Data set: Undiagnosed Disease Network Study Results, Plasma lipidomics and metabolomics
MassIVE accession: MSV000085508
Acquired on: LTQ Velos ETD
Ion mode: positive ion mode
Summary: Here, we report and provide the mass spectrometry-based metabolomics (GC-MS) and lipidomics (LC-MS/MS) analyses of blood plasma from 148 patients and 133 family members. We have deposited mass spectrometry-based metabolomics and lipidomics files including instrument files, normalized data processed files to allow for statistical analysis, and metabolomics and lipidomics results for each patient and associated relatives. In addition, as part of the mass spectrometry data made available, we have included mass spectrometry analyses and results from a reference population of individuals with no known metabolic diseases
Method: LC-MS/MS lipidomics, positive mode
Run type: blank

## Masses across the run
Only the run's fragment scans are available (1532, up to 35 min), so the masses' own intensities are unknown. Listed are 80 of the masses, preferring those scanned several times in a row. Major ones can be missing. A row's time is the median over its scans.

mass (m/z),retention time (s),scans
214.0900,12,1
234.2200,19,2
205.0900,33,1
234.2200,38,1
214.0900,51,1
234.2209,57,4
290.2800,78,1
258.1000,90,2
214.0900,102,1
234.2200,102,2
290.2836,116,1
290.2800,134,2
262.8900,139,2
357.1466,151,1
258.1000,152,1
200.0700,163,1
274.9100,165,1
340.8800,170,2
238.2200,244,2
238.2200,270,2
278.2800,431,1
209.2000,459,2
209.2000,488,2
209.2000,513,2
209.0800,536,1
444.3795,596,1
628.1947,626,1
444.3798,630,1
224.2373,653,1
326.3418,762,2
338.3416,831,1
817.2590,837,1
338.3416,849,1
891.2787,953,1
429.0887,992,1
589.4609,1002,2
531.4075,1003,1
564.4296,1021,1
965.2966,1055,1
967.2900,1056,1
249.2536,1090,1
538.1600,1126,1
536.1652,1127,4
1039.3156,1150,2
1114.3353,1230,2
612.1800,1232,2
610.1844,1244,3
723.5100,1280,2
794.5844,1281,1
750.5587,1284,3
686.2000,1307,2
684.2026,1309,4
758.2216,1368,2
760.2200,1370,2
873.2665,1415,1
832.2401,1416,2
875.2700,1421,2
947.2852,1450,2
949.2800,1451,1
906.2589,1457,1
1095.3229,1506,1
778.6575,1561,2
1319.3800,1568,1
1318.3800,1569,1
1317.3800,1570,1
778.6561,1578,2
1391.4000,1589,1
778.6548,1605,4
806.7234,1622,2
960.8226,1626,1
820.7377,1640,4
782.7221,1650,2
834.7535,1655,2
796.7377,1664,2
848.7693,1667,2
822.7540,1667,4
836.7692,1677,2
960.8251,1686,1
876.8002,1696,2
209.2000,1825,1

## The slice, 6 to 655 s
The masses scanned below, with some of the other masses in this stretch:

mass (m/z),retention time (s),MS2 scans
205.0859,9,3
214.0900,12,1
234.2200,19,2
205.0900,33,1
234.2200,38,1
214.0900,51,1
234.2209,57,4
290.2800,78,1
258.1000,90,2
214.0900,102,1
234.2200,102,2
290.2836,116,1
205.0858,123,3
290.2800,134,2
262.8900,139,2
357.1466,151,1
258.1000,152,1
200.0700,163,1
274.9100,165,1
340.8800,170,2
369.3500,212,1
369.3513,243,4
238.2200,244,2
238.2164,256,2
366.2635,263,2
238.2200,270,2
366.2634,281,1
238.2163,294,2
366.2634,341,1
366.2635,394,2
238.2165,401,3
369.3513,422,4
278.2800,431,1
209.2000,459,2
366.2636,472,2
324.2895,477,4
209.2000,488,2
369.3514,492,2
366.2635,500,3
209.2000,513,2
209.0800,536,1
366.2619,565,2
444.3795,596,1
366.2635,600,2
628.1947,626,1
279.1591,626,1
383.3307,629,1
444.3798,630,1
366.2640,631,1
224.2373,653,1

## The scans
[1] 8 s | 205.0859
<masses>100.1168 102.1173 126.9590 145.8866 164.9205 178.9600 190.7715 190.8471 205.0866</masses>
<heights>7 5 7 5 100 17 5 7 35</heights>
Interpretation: Likely inorganic or metal-containing ion. This scan alone may not settle the call. Estimated probability 0.78.

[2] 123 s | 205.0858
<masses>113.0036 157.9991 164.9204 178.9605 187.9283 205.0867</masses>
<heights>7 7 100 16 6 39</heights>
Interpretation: Best ion formula, uncertain: C12H13O3+.

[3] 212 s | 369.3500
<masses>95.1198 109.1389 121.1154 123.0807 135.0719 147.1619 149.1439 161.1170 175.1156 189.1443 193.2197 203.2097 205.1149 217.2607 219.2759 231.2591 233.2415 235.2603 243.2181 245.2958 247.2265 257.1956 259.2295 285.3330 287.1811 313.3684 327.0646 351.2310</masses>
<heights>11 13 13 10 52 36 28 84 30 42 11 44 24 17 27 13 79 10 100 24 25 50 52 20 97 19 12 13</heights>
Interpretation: Best ion formula, uncertain: C27H45+. This scan alone may not settle the call. Much of the strong signal is not assigned to this ion.

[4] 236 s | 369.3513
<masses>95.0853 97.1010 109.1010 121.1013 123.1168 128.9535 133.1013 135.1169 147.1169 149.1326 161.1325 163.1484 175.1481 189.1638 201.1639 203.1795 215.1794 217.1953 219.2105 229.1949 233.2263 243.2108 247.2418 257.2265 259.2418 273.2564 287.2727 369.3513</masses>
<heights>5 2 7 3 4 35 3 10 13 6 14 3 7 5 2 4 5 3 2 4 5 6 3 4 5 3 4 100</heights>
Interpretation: [M+H-H2O]+ of C27H46O; best candidate, uncertain: Cholesterol, CC(C)CCCC(C)C1CCC2C3CC=C4CC(O)CCC4(C)C3CCC12C. Estimated probability 0.60. Likely class: Steroids and steroid derivatives.
Possible structures for C27H46O [M+H-H2O]+ (probability): 60% Cholesterol, CC(C)CCCC(C)C1CCC2C3CC=C4CC(O)CCC4(C)C3CCC12C; 40% none of these

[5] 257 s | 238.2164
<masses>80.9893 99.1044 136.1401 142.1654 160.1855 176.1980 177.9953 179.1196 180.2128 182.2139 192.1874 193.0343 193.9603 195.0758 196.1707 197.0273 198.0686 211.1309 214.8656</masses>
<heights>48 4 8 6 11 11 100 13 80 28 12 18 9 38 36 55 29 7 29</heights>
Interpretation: Neutral losses: C3H6 to 196.1707. Composition C15H28NO+; not identified further. This scan alone may not settle the call. Much of the strong signal is not assigned to this ion.

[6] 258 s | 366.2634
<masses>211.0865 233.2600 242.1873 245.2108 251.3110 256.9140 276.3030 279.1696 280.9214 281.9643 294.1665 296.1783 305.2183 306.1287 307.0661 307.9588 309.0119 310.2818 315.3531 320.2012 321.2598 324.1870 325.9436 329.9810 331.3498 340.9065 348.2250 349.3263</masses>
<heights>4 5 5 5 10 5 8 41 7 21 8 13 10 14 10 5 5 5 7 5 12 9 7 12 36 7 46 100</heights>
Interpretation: Best ion formula, uncertain: C21H36NO4+. Much of the strong signal is not assigned to this ion.

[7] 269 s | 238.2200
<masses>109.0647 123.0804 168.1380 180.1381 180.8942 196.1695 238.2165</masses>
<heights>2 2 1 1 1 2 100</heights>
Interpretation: No annotation.

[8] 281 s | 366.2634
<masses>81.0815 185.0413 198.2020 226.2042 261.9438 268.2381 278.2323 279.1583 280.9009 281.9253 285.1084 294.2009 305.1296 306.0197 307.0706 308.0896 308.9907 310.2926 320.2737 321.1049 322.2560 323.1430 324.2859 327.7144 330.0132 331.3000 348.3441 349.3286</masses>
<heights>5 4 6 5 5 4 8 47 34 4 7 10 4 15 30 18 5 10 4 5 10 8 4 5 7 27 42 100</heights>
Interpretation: Best ion formula, uncertain: C21H36NO4+. Much of the strong signal is not assigned to this ion.

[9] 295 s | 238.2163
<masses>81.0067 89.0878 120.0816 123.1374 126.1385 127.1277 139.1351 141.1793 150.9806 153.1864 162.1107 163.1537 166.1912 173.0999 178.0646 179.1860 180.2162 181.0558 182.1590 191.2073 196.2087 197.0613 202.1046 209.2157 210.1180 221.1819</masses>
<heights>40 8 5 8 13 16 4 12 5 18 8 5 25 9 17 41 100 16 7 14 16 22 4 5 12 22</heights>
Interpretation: Composition C15H28NO+; not identified further. This scan alone may not settle the call. Much of the strong signal is not assigned to this ion.

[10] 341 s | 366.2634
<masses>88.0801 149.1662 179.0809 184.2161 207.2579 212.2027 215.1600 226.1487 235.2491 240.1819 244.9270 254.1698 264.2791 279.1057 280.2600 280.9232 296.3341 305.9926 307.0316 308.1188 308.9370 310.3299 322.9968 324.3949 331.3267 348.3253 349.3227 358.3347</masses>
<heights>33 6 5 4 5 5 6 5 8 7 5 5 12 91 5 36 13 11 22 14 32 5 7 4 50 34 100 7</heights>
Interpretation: Best ion formula, uncertain: C21H36NO4+. Much of the strong signal is not assigned to this ion.

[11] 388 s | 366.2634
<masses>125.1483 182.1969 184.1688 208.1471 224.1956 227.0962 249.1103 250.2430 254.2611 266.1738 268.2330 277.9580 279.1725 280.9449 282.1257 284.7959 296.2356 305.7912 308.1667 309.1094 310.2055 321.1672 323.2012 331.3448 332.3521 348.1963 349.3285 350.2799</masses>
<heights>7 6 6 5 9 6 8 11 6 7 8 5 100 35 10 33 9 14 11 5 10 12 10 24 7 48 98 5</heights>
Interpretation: Best ion formula, uncertain: C21H36NO4+. Much of the strong signal is not assigned to this ion.

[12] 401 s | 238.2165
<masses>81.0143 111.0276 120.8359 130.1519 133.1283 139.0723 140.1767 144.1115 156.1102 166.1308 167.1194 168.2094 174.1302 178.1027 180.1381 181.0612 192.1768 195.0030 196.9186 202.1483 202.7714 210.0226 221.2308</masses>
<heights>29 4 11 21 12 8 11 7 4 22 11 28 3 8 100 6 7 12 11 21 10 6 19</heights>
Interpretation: Best ion formula, uncertain: C15H28NO+. Much of the strong signal is not assigned to this ion.

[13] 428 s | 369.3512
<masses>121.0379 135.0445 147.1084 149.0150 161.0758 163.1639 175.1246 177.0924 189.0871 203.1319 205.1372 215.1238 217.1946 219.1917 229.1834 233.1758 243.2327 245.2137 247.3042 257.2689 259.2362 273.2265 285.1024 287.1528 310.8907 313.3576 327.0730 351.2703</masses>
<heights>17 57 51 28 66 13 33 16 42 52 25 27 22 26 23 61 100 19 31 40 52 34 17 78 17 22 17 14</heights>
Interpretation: Composition C27H45+; not identified further. This scan alone may not settle the call. Much of the strong signal is not assigned to this ion.

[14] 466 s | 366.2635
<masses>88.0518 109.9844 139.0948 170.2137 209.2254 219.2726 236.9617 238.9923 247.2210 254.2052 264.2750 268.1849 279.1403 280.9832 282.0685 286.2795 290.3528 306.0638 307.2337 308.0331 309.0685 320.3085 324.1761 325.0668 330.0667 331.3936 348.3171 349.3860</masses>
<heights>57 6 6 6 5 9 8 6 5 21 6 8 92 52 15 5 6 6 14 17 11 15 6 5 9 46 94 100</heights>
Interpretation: Best ion formula, uncertain: C21H36NO4+. Much of the strong signal is not assigned to this ion.

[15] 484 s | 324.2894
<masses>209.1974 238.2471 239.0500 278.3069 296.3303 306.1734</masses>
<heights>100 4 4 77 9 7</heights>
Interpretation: Composition C20H38NO2+; not identified further. Much of the strong signal is not assigned to this ion.

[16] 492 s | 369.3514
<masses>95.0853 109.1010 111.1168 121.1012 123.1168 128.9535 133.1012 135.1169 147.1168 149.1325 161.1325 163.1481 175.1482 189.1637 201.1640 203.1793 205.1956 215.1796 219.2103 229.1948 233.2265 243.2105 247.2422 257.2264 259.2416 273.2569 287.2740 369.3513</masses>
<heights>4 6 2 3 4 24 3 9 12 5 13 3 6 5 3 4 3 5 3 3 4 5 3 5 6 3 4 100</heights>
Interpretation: [M+H-H2O]+ of C27H46O; best candidate, uncertain: Cholesterol, CC(C)CCCC(C)C1CCC2C3CC=C4CC(O)CCC4(C)C3CCC12C. Estimated probability 0.60. Likely class: Steroids and steroid derivatives.
Possible structures for C27H46O [M+H-H2O]+ (probability): 60% Cholesterol, CC(C)CCCC(C)C1CCC2C3CC=C4CC(O)CCC4(C)C3CCC12C; 40% none of these

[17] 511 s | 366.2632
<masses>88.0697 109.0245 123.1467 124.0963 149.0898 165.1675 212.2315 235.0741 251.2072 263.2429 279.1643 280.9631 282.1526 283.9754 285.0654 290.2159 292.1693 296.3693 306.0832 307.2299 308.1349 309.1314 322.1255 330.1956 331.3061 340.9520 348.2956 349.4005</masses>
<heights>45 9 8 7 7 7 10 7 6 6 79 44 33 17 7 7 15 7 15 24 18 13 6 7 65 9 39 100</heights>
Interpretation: Best ion formula, uncertain: C21H36NO4+. This scan alone may not settle the call. Much of the strong signal is not assigned to this ion.

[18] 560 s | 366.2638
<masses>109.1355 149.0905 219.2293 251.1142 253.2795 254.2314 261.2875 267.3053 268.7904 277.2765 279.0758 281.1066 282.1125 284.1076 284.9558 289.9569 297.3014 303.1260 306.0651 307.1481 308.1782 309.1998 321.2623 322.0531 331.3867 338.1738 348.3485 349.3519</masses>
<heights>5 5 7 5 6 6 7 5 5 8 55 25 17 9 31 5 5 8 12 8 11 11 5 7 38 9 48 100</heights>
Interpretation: Best ion formula, uncertain: C21H36NO4+. Much of the strong signal is not assigned to this ion.

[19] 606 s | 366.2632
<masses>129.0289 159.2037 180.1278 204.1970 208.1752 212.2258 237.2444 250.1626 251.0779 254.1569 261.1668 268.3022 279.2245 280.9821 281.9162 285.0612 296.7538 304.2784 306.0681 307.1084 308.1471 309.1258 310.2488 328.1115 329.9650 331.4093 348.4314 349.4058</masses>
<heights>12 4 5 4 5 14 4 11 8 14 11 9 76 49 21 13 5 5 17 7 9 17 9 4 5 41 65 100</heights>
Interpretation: Best ion formula, uncertain: C21H36NO4+. This scan alone may not settle the call. Much of the strong signal is not assigned to this ion.

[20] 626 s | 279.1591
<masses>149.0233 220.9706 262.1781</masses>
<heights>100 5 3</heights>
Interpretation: C16H23O4+; most likely C16H22O4 as [M+H]+. No structure assigned. Estimated probability 0.96. Likely class: Benzene and substituted derivatives.

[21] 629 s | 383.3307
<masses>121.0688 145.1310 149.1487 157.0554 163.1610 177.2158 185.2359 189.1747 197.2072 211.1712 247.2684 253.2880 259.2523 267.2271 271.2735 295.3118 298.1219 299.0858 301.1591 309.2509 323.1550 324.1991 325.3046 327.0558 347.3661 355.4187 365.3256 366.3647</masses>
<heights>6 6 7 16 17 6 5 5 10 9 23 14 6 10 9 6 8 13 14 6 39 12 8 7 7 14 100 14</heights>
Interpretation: Best ion formula, uncertain: C27H43O+.

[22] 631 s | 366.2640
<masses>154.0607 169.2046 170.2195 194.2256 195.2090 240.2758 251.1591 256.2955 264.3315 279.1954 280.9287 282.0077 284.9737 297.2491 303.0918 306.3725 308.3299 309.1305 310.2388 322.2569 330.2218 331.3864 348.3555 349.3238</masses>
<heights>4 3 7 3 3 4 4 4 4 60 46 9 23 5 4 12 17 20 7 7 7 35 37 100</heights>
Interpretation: Best ion formula, uncertain: C21H36NO4+. Much of the strong signal is not assigned to this ion.

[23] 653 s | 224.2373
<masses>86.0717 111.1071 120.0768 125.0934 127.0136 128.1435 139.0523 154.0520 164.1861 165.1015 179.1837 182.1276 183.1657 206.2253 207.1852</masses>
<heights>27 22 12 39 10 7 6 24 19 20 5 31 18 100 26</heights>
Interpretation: Fragments with one fitting formula: 128.1435 C8H18N+.

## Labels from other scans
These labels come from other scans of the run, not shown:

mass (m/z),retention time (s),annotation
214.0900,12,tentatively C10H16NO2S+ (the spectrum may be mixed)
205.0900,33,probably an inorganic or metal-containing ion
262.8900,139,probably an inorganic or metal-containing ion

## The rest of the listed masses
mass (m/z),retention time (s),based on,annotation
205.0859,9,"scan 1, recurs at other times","probably an inorganic or metal-containing ion (perhaps background, or a peak's tail)"
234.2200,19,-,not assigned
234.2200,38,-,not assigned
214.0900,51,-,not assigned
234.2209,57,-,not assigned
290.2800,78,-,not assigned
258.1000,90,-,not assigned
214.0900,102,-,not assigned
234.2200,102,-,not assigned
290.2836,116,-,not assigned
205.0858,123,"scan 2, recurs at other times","tentatively C12H13O3+ (perhaps background, or a peak's tail)"
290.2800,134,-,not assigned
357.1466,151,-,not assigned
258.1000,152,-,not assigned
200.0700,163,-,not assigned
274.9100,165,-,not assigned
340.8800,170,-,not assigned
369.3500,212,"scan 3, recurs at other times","tentatively C27H45+ (the spectrum may be mixed) (perhaps background, or a peak's tail)"
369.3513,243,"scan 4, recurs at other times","tentatively Cholesterol, C27H46O [M+H-H2O]+ (perhaps background, or a peak's tail)"
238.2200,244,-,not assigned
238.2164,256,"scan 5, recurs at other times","probably C15H28NO+ (the spectrum may be mixed) (perhaps background, or a peak's tail)"
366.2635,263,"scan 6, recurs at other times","tentatively C21H36NO4+ (the spectrum may be mixed) (perhaps background, or a peak's tail)"
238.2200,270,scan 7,not assigned
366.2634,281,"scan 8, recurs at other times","tentatively C21H36NO4+ (the spectrum may be mixed) (perhaps background, or a peak's tail)"
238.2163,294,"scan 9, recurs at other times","probably C15H28NO+ (the spectrum may be mixed) (perhaps background, or a peak's tail)"
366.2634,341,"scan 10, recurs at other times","tentatively C21H36NO4+ (the spectrum may be mixed) (perhaps background, or a peak's tail)"
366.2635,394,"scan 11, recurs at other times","tentatively C21H36NO4+ (the spectrum may be mixed) (perhaps background, or a peak's tail)"
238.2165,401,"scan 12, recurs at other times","tentatively C15H28NO+ (the spectrum may be mixed) (perhaps background, or a peak's tail)"
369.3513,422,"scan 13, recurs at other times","probably C27H45+ (the spectrum may be mixed) (perhaps background, or a peak's tail)"
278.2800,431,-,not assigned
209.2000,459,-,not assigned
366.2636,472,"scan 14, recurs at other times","tentatively C21H36NO4+ (the spectrum may be mixed) (perhaps background, or a peak's tail)"
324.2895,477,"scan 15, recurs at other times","probably C20H38NO2+ (the spectrum may be mixed) (perhaps background, or a peak's tail)"
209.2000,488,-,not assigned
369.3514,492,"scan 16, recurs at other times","tentatively Cholesterol, C27H46O [M+H-H2O]+ (perhaps background, or a peak's tail)"
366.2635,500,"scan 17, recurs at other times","tentatively C21H36NO4+ (the spectrum may be mixed) (perhaps background, or a peak's tail)"
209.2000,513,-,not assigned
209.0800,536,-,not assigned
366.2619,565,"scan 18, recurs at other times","tentatively C21H36NO4+ (the spectrum may be mixed) (perhaps background, or a peak's tail)"
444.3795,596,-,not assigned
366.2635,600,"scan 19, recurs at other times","tentatively C21H36NO4+ (the spectrum may be mixed) (perhaps background, or a peak's tail)"
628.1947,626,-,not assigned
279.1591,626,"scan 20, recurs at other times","probably C16H22O4 [M+H]+ (perhaps background, or a peak's tail)"
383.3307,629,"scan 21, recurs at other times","tentatively C27H43O+ (perhaps background, or a peak's tail)"
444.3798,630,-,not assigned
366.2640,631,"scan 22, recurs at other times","tentatively C21H36NO4+ (the spectrum may be mixed) (perhaps background, or a peak's tail)"
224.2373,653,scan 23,not assigned